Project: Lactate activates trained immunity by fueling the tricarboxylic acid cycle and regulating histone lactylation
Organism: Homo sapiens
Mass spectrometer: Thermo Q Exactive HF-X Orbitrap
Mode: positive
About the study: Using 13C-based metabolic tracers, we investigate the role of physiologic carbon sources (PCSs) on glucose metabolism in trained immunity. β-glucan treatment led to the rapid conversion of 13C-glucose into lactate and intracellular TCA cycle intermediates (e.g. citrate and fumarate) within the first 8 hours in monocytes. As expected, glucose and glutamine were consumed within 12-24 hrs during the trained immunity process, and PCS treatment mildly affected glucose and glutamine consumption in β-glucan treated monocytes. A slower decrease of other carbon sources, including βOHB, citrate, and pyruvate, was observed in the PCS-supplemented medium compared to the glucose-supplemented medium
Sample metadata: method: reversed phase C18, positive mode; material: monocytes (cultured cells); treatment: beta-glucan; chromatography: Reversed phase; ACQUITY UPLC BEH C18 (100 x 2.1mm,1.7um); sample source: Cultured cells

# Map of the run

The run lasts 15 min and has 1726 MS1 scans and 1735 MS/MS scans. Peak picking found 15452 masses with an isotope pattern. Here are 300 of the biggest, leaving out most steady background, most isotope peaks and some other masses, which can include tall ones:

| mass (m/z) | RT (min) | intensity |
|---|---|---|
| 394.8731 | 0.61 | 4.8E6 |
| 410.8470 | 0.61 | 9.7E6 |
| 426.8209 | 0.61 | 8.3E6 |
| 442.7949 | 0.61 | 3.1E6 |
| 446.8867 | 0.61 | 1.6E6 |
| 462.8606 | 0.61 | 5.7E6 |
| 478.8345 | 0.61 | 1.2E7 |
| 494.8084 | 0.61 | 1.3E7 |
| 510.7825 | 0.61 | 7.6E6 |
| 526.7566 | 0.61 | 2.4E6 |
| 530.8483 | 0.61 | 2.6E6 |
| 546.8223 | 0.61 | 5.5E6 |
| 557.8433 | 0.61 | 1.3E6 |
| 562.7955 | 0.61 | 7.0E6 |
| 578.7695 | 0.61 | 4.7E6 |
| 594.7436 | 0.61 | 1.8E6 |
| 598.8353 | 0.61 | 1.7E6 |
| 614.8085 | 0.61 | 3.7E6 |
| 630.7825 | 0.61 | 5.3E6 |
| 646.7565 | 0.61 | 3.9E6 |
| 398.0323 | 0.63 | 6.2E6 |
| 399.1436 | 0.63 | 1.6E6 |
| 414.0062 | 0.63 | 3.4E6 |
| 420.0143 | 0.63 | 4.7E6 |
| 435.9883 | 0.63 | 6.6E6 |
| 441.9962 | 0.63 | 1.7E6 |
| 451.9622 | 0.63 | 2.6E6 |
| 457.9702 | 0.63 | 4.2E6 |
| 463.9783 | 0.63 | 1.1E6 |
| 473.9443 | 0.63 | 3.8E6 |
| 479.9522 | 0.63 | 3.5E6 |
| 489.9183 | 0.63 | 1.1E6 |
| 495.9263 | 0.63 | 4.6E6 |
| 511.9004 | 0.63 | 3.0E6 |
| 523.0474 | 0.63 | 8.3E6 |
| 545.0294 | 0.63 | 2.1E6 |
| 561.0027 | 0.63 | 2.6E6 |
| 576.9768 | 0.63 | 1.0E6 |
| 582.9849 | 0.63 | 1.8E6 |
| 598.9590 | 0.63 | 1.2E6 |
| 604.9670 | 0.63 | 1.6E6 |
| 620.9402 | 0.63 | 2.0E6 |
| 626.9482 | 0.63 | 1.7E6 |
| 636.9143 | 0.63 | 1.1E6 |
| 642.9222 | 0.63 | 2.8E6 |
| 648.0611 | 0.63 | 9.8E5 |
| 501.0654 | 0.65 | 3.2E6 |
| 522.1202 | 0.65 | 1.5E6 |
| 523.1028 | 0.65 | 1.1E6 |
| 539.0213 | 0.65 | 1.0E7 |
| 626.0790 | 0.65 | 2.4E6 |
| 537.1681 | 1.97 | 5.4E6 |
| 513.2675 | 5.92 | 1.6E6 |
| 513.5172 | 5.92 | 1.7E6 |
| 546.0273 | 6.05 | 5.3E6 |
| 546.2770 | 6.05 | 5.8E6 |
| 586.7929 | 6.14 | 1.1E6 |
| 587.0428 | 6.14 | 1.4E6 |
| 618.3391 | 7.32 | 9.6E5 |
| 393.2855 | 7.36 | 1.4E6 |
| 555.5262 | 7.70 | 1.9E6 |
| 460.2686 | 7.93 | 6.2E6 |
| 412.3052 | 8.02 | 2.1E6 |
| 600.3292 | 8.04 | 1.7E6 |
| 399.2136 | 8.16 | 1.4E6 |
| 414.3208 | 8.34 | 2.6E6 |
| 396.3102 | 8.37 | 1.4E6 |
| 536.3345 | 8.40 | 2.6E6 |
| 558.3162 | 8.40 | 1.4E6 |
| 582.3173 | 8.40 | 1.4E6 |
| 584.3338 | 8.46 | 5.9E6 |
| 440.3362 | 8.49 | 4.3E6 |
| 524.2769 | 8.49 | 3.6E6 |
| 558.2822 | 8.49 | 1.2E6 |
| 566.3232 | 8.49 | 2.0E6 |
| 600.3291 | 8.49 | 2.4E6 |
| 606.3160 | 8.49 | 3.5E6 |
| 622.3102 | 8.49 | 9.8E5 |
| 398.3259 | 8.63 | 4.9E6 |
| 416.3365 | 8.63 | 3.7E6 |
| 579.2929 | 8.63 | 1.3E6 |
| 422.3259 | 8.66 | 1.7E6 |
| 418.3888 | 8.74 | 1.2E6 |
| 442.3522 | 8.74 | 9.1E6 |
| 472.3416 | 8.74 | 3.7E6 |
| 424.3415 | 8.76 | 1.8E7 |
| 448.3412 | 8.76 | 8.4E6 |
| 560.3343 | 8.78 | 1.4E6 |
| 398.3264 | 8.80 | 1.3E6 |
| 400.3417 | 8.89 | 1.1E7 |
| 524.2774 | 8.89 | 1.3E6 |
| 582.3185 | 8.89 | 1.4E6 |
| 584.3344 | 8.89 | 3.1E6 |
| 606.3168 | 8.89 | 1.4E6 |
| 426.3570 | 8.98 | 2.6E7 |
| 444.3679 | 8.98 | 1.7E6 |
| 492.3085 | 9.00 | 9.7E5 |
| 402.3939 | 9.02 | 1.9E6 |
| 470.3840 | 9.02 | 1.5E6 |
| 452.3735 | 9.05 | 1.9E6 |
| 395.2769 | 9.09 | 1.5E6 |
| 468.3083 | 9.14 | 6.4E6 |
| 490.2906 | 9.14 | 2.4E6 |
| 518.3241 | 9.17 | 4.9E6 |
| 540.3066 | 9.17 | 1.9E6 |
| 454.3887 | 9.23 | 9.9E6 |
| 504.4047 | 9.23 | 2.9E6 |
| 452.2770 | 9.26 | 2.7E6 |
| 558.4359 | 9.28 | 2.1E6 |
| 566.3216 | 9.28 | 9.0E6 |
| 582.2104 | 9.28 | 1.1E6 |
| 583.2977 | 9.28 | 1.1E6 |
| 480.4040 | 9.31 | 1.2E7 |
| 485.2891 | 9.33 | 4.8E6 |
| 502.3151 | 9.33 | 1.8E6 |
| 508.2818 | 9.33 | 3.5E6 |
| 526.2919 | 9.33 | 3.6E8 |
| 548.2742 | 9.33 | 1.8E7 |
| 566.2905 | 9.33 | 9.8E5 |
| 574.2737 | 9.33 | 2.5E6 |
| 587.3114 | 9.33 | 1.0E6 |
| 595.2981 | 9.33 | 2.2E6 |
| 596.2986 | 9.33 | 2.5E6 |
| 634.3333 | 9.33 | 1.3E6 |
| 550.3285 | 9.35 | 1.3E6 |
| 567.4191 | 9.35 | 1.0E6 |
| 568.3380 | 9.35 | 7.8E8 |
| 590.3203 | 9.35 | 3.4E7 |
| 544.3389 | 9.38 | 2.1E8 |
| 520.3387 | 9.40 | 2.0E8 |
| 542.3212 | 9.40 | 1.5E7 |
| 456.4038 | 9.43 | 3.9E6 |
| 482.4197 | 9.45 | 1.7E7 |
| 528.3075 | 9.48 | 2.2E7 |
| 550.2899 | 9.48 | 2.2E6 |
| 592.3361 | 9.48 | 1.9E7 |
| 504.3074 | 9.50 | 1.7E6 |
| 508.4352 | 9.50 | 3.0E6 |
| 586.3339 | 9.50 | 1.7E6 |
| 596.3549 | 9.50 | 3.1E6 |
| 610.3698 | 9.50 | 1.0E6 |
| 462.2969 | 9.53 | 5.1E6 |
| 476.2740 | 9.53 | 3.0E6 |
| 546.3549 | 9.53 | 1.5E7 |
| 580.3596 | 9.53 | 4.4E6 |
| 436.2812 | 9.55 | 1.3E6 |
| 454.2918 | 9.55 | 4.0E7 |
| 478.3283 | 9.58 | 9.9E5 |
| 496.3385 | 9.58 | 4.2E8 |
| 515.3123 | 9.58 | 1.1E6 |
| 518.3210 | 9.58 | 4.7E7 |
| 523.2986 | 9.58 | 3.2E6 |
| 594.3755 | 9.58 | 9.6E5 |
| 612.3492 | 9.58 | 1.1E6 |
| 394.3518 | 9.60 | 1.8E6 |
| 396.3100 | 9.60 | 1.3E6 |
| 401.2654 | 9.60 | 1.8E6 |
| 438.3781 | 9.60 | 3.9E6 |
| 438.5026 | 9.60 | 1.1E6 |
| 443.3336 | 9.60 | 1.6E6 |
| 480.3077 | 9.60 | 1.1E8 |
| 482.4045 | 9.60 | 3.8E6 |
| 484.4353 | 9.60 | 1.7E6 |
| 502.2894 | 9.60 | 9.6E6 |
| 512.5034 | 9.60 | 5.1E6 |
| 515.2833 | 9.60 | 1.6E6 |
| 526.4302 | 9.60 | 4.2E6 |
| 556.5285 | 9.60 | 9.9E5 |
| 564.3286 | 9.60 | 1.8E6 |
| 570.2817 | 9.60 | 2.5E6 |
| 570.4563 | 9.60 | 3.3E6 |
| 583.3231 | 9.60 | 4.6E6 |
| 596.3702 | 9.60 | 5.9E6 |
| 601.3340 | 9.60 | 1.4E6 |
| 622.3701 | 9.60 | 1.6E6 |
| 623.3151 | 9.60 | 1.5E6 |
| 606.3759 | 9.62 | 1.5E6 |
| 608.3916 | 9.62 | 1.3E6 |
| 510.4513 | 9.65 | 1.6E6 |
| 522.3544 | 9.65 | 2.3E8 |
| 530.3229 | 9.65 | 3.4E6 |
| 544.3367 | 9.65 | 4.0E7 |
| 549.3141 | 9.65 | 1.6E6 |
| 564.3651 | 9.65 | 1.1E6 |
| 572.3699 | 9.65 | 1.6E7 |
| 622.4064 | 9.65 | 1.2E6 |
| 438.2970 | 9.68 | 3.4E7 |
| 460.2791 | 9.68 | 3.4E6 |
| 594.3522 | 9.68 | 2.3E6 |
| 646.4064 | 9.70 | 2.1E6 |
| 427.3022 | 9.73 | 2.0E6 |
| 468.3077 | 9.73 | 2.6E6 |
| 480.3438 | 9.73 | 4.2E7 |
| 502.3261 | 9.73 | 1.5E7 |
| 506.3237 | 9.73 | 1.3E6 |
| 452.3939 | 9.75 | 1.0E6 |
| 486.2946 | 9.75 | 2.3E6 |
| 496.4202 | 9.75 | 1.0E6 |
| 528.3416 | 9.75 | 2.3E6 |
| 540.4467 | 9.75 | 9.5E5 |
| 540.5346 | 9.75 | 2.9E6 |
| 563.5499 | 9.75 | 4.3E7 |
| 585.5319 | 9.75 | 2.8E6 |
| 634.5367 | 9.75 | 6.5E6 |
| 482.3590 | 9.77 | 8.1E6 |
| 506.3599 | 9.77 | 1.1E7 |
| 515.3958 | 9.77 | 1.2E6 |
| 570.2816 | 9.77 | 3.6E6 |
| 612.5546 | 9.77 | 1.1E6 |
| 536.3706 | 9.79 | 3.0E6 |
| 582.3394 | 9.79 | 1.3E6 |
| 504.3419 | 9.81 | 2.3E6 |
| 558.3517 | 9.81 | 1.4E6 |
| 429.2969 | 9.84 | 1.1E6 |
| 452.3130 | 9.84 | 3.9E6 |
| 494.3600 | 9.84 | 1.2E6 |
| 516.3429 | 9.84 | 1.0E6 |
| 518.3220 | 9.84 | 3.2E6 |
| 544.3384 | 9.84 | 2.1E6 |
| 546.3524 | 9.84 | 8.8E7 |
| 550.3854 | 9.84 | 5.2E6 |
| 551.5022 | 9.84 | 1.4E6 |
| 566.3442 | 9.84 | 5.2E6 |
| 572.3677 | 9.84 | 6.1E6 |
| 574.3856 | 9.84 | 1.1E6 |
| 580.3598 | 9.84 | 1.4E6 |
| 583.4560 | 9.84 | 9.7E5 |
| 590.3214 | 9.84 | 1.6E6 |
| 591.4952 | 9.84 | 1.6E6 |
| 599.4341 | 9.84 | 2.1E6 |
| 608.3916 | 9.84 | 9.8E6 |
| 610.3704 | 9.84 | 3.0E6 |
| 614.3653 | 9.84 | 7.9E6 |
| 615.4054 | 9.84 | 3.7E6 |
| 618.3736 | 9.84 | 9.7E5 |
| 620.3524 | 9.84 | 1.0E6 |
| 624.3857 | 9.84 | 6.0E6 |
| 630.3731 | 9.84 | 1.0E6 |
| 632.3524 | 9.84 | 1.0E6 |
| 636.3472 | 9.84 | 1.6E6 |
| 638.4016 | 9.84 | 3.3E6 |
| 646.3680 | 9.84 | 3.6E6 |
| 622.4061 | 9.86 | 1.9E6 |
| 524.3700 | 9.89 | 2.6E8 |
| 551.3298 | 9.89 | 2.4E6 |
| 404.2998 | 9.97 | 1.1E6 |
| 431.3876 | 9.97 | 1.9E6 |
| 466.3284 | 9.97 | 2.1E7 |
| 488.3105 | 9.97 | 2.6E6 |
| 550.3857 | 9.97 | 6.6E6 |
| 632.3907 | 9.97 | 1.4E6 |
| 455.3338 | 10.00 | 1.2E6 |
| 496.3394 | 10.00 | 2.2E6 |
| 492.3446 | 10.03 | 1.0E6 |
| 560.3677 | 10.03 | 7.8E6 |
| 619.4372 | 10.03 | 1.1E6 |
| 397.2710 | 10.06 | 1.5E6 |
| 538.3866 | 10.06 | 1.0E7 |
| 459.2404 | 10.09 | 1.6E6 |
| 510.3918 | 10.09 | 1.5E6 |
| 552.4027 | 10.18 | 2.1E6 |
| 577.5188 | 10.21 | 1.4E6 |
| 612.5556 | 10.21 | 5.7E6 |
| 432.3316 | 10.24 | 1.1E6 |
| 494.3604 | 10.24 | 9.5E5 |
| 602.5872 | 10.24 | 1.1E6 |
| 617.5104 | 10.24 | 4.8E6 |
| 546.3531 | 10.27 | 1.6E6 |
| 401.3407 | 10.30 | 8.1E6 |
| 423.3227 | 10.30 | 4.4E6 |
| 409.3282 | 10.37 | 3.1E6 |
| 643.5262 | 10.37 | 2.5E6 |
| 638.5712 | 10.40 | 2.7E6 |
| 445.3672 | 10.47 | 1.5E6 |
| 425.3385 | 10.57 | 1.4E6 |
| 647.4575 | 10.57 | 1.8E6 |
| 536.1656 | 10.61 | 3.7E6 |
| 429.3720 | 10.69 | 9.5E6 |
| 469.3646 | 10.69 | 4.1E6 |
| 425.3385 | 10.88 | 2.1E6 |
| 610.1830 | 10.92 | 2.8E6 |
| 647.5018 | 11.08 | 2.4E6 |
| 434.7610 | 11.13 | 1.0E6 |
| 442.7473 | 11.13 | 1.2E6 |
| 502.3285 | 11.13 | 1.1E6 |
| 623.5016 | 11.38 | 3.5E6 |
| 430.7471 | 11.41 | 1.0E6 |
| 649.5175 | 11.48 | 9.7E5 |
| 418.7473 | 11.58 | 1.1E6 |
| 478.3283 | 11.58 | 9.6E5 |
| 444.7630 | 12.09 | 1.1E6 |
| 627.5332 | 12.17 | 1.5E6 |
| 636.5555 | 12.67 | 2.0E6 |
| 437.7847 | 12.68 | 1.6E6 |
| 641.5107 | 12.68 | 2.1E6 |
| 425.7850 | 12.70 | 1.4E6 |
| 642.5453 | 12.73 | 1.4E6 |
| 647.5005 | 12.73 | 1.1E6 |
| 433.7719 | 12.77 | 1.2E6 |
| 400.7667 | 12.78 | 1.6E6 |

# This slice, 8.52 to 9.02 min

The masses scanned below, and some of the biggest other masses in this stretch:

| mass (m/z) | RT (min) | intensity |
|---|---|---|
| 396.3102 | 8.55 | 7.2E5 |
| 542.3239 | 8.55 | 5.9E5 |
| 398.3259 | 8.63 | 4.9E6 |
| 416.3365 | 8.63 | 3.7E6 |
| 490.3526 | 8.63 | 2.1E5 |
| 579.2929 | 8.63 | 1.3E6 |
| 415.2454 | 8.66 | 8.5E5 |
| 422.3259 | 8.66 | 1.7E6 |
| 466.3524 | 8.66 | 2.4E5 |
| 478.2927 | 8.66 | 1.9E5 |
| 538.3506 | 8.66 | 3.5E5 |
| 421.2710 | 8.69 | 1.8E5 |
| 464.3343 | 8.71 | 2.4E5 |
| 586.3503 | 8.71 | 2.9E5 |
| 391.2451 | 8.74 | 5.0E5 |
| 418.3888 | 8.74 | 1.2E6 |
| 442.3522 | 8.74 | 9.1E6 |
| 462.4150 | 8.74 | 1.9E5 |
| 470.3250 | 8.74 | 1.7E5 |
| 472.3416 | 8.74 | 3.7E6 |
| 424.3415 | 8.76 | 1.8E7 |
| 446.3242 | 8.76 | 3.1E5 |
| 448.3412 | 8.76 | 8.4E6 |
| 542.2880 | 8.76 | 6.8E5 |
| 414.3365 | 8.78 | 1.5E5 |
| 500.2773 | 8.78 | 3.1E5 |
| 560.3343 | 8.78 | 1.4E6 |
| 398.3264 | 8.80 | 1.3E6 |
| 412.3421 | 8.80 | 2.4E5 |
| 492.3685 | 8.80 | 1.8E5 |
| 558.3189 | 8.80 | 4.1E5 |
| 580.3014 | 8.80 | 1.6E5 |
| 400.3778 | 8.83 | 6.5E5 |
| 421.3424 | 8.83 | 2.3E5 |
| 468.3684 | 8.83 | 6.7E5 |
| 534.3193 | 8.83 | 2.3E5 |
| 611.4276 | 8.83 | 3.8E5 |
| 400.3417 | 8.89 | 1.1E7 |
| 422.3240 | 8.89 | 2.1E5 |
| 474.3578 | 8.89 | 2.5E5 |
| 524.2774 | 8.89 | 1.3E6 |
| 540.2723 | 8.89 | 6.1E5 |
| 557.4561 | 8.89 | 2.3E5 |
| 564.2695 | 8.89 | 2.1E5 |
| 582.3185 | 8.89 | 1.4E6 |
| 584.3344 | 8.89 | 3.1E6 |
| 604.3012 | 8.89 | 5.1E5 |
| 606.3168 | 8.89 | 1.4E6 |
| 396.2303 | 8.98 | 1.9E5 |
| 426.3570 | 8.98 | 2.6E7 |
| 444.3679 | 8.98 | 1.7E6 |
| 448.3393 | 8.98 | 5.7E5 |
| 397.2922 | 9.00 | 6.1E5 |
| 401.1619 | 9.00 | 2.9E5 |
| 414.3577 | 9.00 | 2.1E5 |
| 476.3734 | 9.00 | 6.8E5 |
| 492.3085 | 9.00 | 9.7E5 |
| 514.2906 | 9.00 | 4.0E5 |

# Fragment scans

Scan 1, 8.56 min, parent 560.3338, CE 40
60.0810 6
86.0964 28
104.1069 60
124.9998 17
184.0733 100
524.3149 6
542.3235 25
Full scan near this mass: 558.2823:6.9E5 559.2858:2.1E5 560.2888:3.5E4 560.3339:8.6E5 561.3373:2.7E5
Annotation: C28H51NO8P+; most likely C28H50NO8P as [M+H]+. No structure assigned. Likely class: Glycerophospholipids.
Assigned peaks: m/z 542.3235 C28H49NO7P+ (loss of H2O); m/z 524.3149 C28H47NO6P+ (loss of 2 H2O); m/z 124.9998 C2H6O4P+; m/z 104.1069 C5H14NO+; m/z 86.0964 C5H12N+; m/z 60.0810 C3H10N+

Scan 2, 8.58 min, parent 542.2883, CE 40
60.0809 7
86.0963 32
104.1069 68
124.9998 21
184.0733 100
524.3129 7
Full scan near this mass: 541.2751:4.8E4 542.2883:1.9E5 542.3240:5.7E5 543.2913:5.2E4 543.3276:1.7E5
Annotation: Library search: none. Formula: undetermined. By mass alone: 104.1069 C5H14NO+, 86.0963 C5H12N+, 60.0809 C3H10N+. The spectrum may be mixed.

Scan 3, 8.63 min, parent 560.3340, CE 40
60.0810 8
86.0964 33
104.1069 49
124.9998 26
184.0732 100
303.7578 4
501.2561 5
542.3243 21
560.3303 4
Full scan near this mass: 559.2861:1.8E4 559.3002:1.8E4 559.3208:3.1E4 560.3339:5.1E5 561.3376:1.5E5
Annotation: C28H51NO8P+; most likely C28H50NO8P as [M+H]+. No structure assigned. Likely class: Glycerophospholipids.
Assigned peaks: m/z 560.3303 C28H51NO8P+ precursor; m/z 542.3243 C28H49NO7P+ (loss of H2O); m/z 124.9998 C2H6O4P+; m/z 104.1069 C5H14NO+; m/z 86.0964 C5H12N+; m/z 60.0810 C3H10N+

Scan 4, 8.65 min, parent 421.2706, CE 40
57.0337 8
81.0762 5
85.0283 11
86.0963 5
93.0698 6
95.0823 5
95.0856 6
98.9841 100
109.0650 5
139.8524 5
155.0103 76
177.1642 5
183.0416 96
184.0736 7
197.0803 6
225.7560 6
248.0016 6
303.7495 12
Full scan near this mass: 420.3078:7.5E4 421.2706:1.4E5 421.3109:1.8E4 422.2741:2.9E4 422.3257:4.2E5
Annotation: Tentative composition C21H42O6P+.
Assigned peaks: m/z 183.0416 C5H12O5P+; m/z 177.1642 C13H21+; m/z 155.0103 C3H8O5P+; m/z 109.0650 C7H9O+; m/z 98.9841 H4O4P+; m/z 95.0856 C7H11+; m/z 93.0698 C7H9+; m/z 85.0283 C4H5O2+; m/z 57.0337 C3H5O+

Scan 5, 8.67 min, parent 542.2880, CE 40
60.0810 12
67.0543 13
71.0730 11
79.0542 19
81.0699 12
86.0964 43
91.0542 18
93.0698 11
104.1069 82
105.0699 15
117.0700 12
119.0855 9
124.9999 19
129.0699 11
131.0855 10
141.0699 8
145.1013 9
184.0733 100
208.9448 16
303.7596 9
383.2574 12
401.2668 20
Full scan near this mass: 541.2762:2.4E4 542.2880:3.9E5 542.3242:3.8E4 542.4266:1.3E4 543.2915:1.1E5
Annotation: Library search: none. Formula candidates: C27H45NO8P+, score 0.38. By mass alone: 145.1013 C11H13+, 141.0699 C11H9+, 131.0855 C10H11+, 129.0699 C10H9+, 119.0855 C9H11+, 117.0700 C9H9+, 105.0699 C8H9+, 104.1069 C5H14NO+, 93.0698 C7H9+, 91.0542 C7H7+, 86.0964 C5H12N+, 81.0699 C6H9+, 79.0542 C6H7+, 67.0543 C5H7+, 60.0810 C3H10N+.

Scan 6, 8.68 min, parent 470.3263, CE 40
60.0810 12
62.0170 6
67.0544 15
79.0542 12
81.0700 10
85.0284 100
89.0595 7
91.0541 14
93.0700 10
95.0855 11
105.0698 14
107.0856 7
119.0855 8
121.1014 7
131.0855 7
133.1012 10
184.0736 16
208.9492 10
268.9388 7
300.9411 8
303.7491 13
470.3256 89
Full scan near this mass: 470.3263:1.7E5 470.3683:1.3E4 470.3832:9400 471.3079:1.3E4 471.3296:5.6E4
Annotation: The ion is C29H44NO4+. Likely class: Fatty Acyls.
Assigned peaks: m/z 470.3256 C29H44NO4+ precursor; m/z 133.1012 C10H13+; m/z 131.0855 C10H11+; m/z 121.1014 C9H13+; m/z 119.0855 C9H11+; m/z 107.0856 C8H11+; m/z 105.0698 C8H9+; m/z 95.0855 C7H11+; m/z 93.0700 C7H9+; m/z 91.0541 C7H7+; m/z 85.0284 C4H5O2+; m/z 81.0700 C6H9+; m/z 79.0542 C6H7+; m/z 67.0544 C5H7+; m/z 60.0810 C3H10N+

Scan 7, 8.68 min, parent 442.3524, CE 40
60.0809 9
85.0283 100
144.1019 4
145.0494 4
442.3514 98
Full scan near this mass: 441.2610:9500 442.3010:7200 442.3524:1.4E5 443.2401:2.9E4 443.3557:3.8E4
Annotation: Level 3: CAR 18:1;O | C25H47NO5 | [M+H]+.
Assigned peaks: m/z 442.3514 C25H48NO5+ precursor; m/z 145.0494 C6H9O4+; m/z 144.1019 C7H14NO2+; m/z 85.0283 C4H5O2+; m/z 60.0809 C3H10N+

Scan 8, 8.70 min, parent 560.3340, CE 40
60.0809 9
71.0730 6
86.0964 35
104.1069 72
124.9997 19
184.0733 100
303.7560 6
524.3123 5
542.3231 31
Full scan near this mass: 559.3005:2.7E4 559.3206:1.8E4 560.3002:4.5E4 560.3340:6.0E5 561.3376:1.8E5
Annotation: C28H51NO8P+; most likely C28H50NO8P as [M+H]+. No structure assigned. Likely class: Glycerophospholipids.
Assigned peaks: m/z 542.3231 C28H49NO7P+ (loss of H2O); m/z 524.3123 C28H47NO6P+ (loss of 2 H2O); m/z 124.9997 C2H6O4P+; m/z 104.1069 C5H14NO+; m/z 86.0964 C5H12N+; m/z 60.0809 C3H10N+

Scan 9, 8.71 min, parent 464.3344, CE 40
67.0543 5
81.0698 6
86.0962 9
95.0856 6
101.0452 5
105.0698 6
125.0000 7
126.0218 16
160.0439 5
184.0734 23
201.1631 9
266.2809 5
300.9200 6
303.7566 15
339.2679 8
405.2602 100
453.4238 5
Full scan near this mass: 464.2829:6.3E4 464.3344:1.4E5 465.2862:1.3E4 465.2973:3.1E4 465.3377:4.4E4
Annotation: Elutes with scan 7, and together they fit one molecule, C25H47NO5, as [M+H]+ there and [M+Na]+ here. Probably CAR 18:1;O, C25H47NO5, as [M+Na]+. Another ion of the same compound would help confirm this.
Assigned peaks: m/z 405.2602 C22H38NaO5+ (loss of C3H9N); m/z 339.2679 C24H35O+; m/z 201.1631 C15H21+; m/z 105.0698 C8H9+; m/z 95.0856 C7H11+; m/z 86.0962 C5H12N+; m/z 81.0698 C6H9+; m/z 67.0543 C5H7+

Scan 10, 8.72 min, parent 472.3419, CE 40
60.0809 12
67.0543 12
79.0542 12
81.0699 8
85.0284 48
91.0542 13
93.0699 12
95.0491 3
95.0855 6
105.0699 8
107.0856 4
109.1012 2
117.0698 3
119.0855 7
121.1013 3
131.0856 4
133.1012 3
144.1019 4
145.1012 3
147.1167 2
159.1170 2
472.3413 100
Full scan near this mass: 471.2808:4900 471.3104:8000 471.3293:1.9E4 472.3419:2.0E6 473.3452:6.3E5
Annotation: The ion is C29H46NO4+. Likely class: Fatty Acyls.
Assigned peaks: m/z 472.3413 C29H46NO4+ precursor; m/z 159.1170 C12H15+; m/z 147.1167 C11H15+; m/z 145.1012 C11H13+; m/z 144.1019 C7H14NO2+; m/z 133.1012 C10H13+; m/z 131.0856 C10H11+; m/z 121.1013 C9H13+; m/z 119.0855 C9H11+; m/z 117.0698 C9H9+; m/z 109.1012 C8H13+; m/z 107.0856 C8H11+; m/z 105.0699 C8H9+; m/z 95.0855 C7H11+; m/z 95.0491 C6H7O+; m/z 93.0699 C7H9+; m/z 91.0542 C7H7+; m/z 85.0284 C4H5O2+; m/z 81.0699 C6H9+; m/z 79.0542 C6H7+; m/z 67.0543 C5H7+; m/z 60.0809 C3H10N+

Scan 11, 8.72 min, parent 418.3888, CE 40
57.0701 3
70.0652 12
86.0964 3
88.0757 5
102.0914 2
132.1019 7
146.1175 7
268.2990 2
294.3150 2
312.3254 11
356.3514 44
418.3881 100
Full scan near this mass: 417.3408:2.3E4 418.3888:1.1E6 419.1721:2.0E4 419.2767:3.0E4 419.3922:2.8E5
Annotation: Likely CCCCCCCCCCCCCCCCN(CCOCCO)CCOCCO or a close isomer (C24H51NO4, [M+H]+). Likely class: Organonitrogen compounds.
Assigned peaks: m/z 418.3881 C24H52NO4+ precursor; m/z 356.3514 C22H46NO2+ (loss of C2H6O2); m/z 312.3254 C20H42NO+; m/z 268.2990 C18H38N+; m/z 146.1175 C7H16NO2+; m/z 132.1019 C6H14NO2+; m/z 102.0914 C5H12NO+; m/z 88.0757 C4H10NO+; m/z 86.0964 C5H12N+; m/z 70.0652 C4H8N+; m/z 57.0701 C4H9+

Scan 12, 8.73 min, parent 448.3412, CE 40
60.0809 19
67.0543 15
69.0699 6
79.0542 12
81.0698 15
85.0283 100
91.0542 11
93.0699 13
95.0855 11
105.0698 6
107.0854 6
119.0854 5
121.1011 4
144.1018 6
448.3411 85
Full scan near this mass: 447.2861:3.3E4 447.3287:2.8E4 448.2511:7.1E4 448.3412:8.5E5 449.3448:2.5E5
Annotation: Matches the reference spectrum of CAR 20:4: C27H45NO4, ion [M+H]+. The chain is known only by its carbons and double bonds. Belongs to acylcarnitine.
Assigned peaks: m/z 448.3411 C27H46NO4+ precursor; m/z 144.1018 C7H14NO2+; m/z 121.1011 C9H13+; m/z 119.0854 C9H11+; m/z 107.0854 C8H11+; m/z 105.0698 C8H9+; m/z 95.0855 C7H11+; m/z 93.0699 C7H9+; m/z 91.0542 C7H7+; m/z 85.0283 C4H5O2+; m/z 81.0698 C6H9+; m/z 79.0542 C6H7+; m/z 69.0699 C5H9+; m/z 67.0543 C5H7+; m/z 60.0809 C3H10N+

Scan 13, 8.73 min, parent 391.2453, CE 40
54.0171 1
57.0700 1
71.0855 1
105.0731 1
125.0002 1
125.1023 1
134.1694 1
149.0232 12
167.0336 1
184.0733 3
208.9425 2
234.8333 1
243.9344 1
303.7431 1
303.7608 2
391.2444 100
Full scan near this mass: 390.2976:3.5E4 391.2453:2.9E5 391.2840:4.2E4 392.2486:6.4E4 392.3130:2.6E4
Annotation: Tentative composition C21H36NaO5+.
Assigned peaks: m/z 391.2444 C21H36NaO5+ precursor; m/z 167.0336 C8H7O4+; m/z 149.0232 C8H5O3+; m/z 71.0855 C5H11+; m/z 57.0700 C4H9+

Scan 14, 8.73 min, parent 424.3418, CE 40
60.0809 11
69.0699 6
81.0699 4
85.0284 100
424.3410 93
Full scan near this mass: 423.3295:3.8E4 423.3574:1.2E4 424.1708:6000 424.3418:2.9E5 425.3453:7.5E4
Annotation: The ion is C25H46NO4+. Likely class: Fatty Acyls.
Assigned peaks: m/z 424.3410 C25H46NO4+ precursor; m/z 85.0284 C4H5O2+; m/z 81.0699 C6H9+; m/z 69.0699 C5H9+; m/z 60.0809 C3H10N+

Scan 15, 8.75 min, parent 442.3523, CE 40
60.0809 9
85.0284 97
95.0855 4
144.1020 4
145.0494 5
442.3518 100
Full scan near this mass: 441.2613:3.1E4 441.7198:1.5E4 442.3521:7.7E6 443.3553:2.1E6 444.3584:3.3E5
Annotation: Fragments are those of a acylcarnitine. Mass fits CAR 18:1;O, C25H47NO5, as [M+H]+.
Assigned peaks: m/z 442.3518 C25H48NO5+ precursor; m/z 145.0494 C6H9O4+; m/z 144.1020 C7H14NO2+; m/z 95.0855 C7H11+; m/z 85.0284 C4H5O2+; m/z 60.0809 C3H10N+

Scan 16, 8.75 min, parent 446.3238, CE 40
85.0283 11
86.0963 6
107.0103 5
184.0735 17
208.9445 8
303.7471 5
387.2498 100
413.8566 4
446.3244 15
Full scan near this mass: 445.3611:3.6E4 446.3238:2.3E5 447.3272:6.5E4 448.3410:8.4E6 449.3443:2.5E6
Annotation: Probably CAR 18:2, C25H45NO4, as [M+Na]+.
Assigned peaks: m/z 446.3244 C25H45NNaO4+ precursor; m/z 387.2498 C22H36NaO4+ (loss of C3H9N); m/z 107.0103 C4H4NaO2+; m/z 86.0963 C5H12N+; m/z 85.0283 C4H5O2+

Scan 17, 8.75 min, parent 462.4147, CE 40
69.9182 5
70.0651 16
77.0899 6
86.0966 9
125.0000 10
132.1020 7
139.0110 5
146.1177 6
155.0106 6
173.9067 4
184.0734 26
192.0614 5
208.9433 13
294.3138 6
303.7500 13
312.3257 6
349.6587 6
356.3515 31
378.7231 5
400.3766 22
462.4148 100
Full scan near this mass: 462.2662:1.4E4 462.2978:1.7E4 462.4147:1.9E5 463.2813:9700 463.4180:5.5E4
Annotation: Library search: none. Formula: undetermined. By mass alone: 146.1177 C7H16NO2+, 132.1020 C6H14NO2+, 86.0966 C5H12N+, 70.0651 C4H8N+.

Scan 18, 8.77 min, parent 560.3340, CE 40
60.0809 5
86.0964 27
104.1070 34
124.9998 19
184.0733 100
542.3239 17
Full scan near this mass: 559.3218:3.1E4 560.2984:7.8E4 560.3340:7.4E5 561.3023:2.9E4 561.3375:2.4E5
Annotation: C28H51NO8P+; most likely C28H50NO8P as [M+H]+. No structure assigned. Likely class: Glycerophospholipids.
Assigned peaks: m/z 542.3239 C28H49NO7P+ (loss of H2O); m/z 124.9998 C2H6O4P+; m/z 104.1070 C5H14NO+; m/z 86.0964 C5H12N+; m/z 60.0809 C3H10N+

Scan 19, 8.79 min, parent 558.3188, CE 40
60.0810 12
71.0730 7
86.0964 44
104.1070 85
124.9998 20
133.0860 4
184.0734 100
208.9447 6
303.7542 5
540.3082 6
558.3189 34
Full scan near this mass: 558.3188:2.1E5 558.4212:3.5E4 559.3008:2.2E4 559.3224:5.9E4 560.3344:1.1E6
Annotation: A weak lead: LPC 20:5;O, C28H48NO8P, [M+H]+.
Assigned peaks: m/z 558.3189 C28H49NO8P+ precursor; m/z 540.3082 C28H47NO7P+ (loss of H2O); m/z 124.9998 C2H6O4P+; m/z 104.1070 C5H14NO+; m/z 86.0964 C5H12N+; m/z 60.0810 C3H10N+

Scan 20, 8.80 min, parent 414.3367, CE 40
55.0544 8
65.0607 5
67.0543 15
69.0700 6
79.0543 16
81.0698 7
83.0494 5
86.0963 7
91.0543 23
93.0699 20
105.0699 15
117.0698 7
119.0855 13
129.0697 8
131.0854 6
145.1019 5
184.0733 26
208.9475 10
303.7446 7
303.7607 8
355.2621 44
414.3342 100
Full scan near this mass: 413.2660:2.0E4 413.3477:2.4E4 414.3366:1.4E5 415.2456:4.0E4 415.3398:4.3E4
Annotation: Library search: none. Formula: undetermined. By mass alone: 131.0854 C10H11+, 129.0697 C10H9+, 119.0855 C9H11+, 117.0698 C9H9+, 105.0699 C8H9+, 93.0699 C7H9+, 91.0543 C7H7+, 86.0963 C5H12N+, 83.0494 C5H7O+, 81.0698 C6H9+, 79.0543 C6H7+, 69.0700 C5H9+, 67.0543 C5H7+, 55.0544 C4H7+.

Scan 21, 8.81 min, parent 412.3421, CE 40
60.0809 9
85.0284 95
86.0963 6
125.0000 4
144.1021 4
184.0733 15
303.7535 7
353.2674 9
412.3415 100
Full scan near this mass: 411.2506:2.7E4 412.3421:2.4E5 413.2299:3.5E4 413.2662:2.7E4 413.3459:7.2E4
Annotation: acylcarnitine; CAR 17:1; C24H45NO4; [M+H]+.
Assigned peaks: m/z 412.3415 C24H46NO4+ precursor; m/z 353.2674 C21H37O4+ (loss of C3H9N); m/z 144.1021 C7H14NO2+; m/z 86.0963 C5H12N+; m/z 85.0284 C4H5O2+; m/z 60.0809 C3H10N+

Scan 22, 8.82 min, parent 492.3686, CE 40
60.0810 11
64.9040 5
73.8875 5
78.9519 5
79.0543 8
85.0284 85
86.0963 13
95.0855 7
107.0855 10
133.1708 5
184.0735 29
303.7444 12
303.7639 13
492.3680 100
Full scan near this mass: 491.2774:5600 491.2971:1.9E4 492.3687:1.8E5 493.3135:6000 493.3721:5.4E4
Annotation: [M+H]+ of CAR 22:4;O, C29H49NO5 (rule-based lipid annotation).
Assigned peaks: m/z 492.3680 C29H50NO5+ precursor; m/z 107.0855 C8H11+; m/z 95.0855 C7H11+; m/z 86.0963 C5H12N+; m/z 85.0284 C4H5O2+; m/z 79.0543 C6H7+; m/z 60.0810 C3H10N+

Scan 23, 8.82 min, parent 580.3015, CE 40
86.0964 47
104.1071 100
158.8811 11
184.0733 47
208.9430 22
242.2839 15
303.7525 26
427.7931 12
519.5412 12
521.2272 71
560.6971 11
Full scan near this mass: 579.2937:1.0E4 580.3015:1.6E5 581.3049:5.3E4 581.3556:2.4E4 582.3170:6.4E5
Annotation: Elutes with scan 19, and together they fit one molecule, C28H48NO8P, as [M+H]+ there and [M+Na]+ here. A weak lead: LPC 20:5;O, C28H48NO8P, [M+Na]+. Another ion of the same compound would help confirm this.
Assigned peaks: m/z 521.2272 C25H39NaO8P+ (loss of C3H9N); m/z 242.2839 C16H36N+; m/z 104.1071 C5H14NO+; m/z 86.0964 C5H12N+

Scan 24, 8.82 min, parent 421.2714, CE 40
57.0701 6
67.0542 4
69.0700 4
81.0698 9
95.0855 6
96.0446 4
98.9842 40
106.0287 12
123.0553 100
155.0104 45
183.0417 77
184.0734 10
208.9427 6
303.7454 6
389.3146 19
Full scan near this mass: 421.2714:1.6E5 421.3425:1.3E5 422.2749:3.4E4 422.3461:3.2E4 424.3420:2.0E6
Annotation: Tentative composition C23H42KO4+. Another ion of the same compound would help confirm this. The spectrum may be mixed.
Assigned peaks: m/z 183.0417 C7H12KO3+; m/z 155.0104 C5H8KO3+; m/z 98.9842 C2H4KO2+; m/z 95.0855 C7H11+; m/z 81.0698 C6H9+; m/z 69.0700 C5H9+; m/z 67.0542 C5H7+; m/z 57.0701 C4H9+

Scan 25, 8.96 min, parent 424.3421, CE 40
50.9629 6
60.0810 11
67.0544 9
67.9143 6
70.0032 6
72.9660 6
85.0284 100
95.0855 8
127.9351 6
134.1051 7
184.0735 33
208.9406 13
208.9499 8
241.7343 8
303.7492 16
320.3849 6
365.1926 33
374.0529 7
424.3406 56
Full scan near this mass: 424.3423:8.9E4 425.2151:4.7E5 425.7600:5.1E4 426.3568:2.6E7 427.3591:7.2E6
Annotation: This mass peaks at the same time as that of scan 16, and the two masses fit one molecule, C25H45NO4, as [M+Na]+ there and [M+H]+ here. From this scan alone: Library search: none. Formula: undetermined. By mass alone: 95.0855 C7H11+, 85.0284 C4H5O2+, 67.0544 C5H7+, 60.0810 C3H10N+.

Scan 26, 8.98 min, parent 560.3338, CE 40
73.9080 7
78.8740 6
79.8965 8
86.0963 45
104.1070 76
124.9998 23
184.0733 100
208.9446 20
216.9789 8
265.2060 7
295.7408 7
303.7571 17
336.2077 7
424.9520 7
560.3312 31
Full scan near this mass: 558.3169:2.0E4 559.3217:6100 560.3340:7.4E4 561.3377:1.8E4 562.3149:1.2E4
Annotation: Tentative composition C26H52NNaO8P+. Another ion of the same compound would help confirm this.
Assigned peaks: m/z 560.3312 C26H52NNaO8P+ precursor; m/z 104.1070 C5H14NO+; m/z 86.0963 C5H12N+

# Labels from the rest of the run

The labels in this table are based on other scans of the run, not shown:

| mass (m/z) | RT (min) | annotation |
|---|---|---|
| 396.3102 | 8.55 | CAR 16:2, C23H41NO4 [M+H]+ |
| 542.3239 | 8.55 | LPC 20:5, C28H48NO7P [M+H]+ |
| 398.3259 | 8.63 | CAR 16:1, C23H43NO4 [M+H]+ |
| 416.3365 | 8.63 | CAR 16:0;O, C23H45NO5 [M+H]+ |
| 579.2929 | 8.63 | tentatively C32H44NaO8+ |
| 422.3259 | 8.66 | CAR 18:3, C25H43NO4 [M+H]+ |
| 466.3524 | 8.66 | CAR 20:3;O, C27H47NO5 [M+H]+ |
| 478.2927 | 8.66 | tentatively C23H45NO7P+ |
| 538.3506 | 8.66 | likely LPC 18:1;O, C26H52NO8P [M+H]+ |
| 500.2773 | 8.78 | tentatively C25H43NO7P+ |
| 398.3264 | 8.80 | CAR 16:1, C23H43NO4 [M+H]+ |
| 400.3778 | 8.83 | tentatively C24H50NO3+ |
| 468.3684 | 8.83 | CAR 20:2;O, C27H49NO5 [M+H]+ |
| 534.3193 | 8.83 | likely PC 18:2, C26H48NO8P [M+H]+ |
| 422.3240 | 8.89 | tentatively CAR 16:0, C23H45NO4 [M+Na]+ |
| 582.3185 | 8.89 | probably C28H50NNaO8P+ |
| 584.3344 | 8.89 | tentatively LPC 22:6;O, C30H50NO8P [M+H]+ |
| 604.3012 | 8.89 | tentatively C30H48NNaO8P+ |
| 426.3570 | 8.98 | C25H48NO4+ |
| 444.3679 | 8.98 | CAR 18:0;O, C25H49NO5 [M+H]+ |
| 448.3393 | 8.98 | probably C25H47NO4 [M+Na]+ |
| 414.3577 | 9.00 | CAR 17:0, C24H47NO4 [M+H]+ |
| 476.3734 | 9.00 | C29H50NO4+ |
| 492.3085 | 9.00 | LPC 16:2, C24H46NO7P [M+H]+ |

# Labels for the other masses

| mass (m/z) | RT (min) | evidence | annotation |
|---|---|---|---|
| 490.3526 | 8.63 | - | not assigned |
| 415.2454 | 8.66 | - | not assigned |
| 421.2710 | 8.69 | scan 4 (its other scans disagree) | tentatively C21H42O6P+ |
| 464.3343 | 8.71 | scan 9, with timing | probably [M+Na]+ of the molecule that gives 442.3522 (CAR 18:1;O) |
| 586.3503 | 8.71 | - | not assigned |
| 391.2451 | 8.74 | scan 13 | tentatively C21H36NaO5+ |
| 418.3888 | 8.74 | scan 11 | likely CCCCCCCCCCCCCCCCN(CCOCCO)CCOCCO or an isomer, C24H51NO4 [M+H]+, usually a lab contaminant |
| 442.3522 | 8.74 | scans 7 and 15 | CAR 18:1;O, C25H47NO5 [M+H]+ |
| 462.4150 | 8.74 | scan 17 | not assigned |
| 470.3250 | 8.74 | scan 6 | C29H44NO4+ |
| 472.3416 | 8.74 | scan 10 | C29H46NO4+ |
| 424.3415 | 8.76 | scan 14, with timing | probably [M+H]+ of the molecule that gives 446.3242 (likely CAR 18:2) |
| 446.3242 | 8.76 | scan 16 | likely CAR 18:2, C25H45NO4 [M+Na]+ |
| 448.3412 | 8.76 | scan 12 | putatively CAR 20:4, C27H45NO4 [M+H]+ |
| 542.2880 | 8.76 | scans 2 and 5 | not assigned |
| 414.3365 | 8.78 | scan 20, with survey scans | probably an isotope peak of 412.3421 |
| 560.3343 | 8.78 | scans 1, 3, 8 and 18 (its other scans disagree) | probably C28H50NO8P [M+H]+ |
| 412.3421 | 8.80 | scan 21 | CAR 17:1, C24H45NO4 [M+H]+ |
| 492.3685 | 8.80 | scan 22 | CAR 22:4;O, C29H49NO5 [M+H]+ |
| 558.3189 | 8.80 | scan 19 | tentatively LPC 20:5;O, C28H48NO8P [M+H]+ |
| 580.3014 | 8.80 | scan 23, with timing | probably [M+Na]+ of the molecule that gives 558.3189 (tentatively LPC 20:5;O) |
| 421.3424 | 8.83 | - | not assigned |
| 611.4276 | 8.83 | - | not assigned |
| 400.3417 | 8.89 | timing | probably [M+H]+ of the molecule that gives 422.3240 (tentatively CAR 16:0) |
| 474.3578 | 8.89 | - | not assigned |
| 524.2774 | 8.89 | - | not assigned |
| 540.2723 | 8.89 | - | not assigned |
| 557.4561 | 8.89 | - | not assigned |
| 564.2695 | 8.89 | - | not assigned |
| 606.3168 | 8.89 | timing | probably [M+Na]+ of the molecule that gives 584.3344 (tentatively LPC 22:6;O) |
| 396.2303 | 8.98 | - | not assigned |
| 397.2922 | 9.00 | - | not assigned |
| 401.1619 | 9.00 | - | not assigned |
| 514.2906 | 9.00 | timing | probably [M+Na]+ of the molecule that gives 492.3085 (LPC 16:2) |

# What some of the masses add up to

- At 8.74 min, 2 masses probably come from one molecule, CAR 18:1;O (C25H47NO5): 442.3522 [M+H]+ and 464.3343 [M+Na]+.
- At 8.76 min, 2 masses probably come from one molecule, likely CAR 18:2 (C25H45NO4): 446.3242 [M+Na]+ and 424.3415 [M+H]+.
- At 8.80 min, 2 masses probably come from one molecule, tentatively LPC 20:5;O (C28H48NO8P): 558.3189 [M+H]+ and 580.3014 [M+Na]+.
- At 8.89 min, 2 masses probably come from one molecule, tentatively LPC 22:6;O (C30H50NO8P): 584.3344 [M+H]+ and 606.3168 [M+Na]+.
- At 8.89 min, 2 masses probably come from one molecule, tentatively CAR 16:0 (C23H45NO4): 422.3240 [M+Na]+ and 400.3417 [M+H]+.
- At 9.00 min, 2 masses probably come from one molecule, LPC 16:2 (C24H46NO7P): 492.3085 [M+H]+ and 514.2906 [M+Na]+.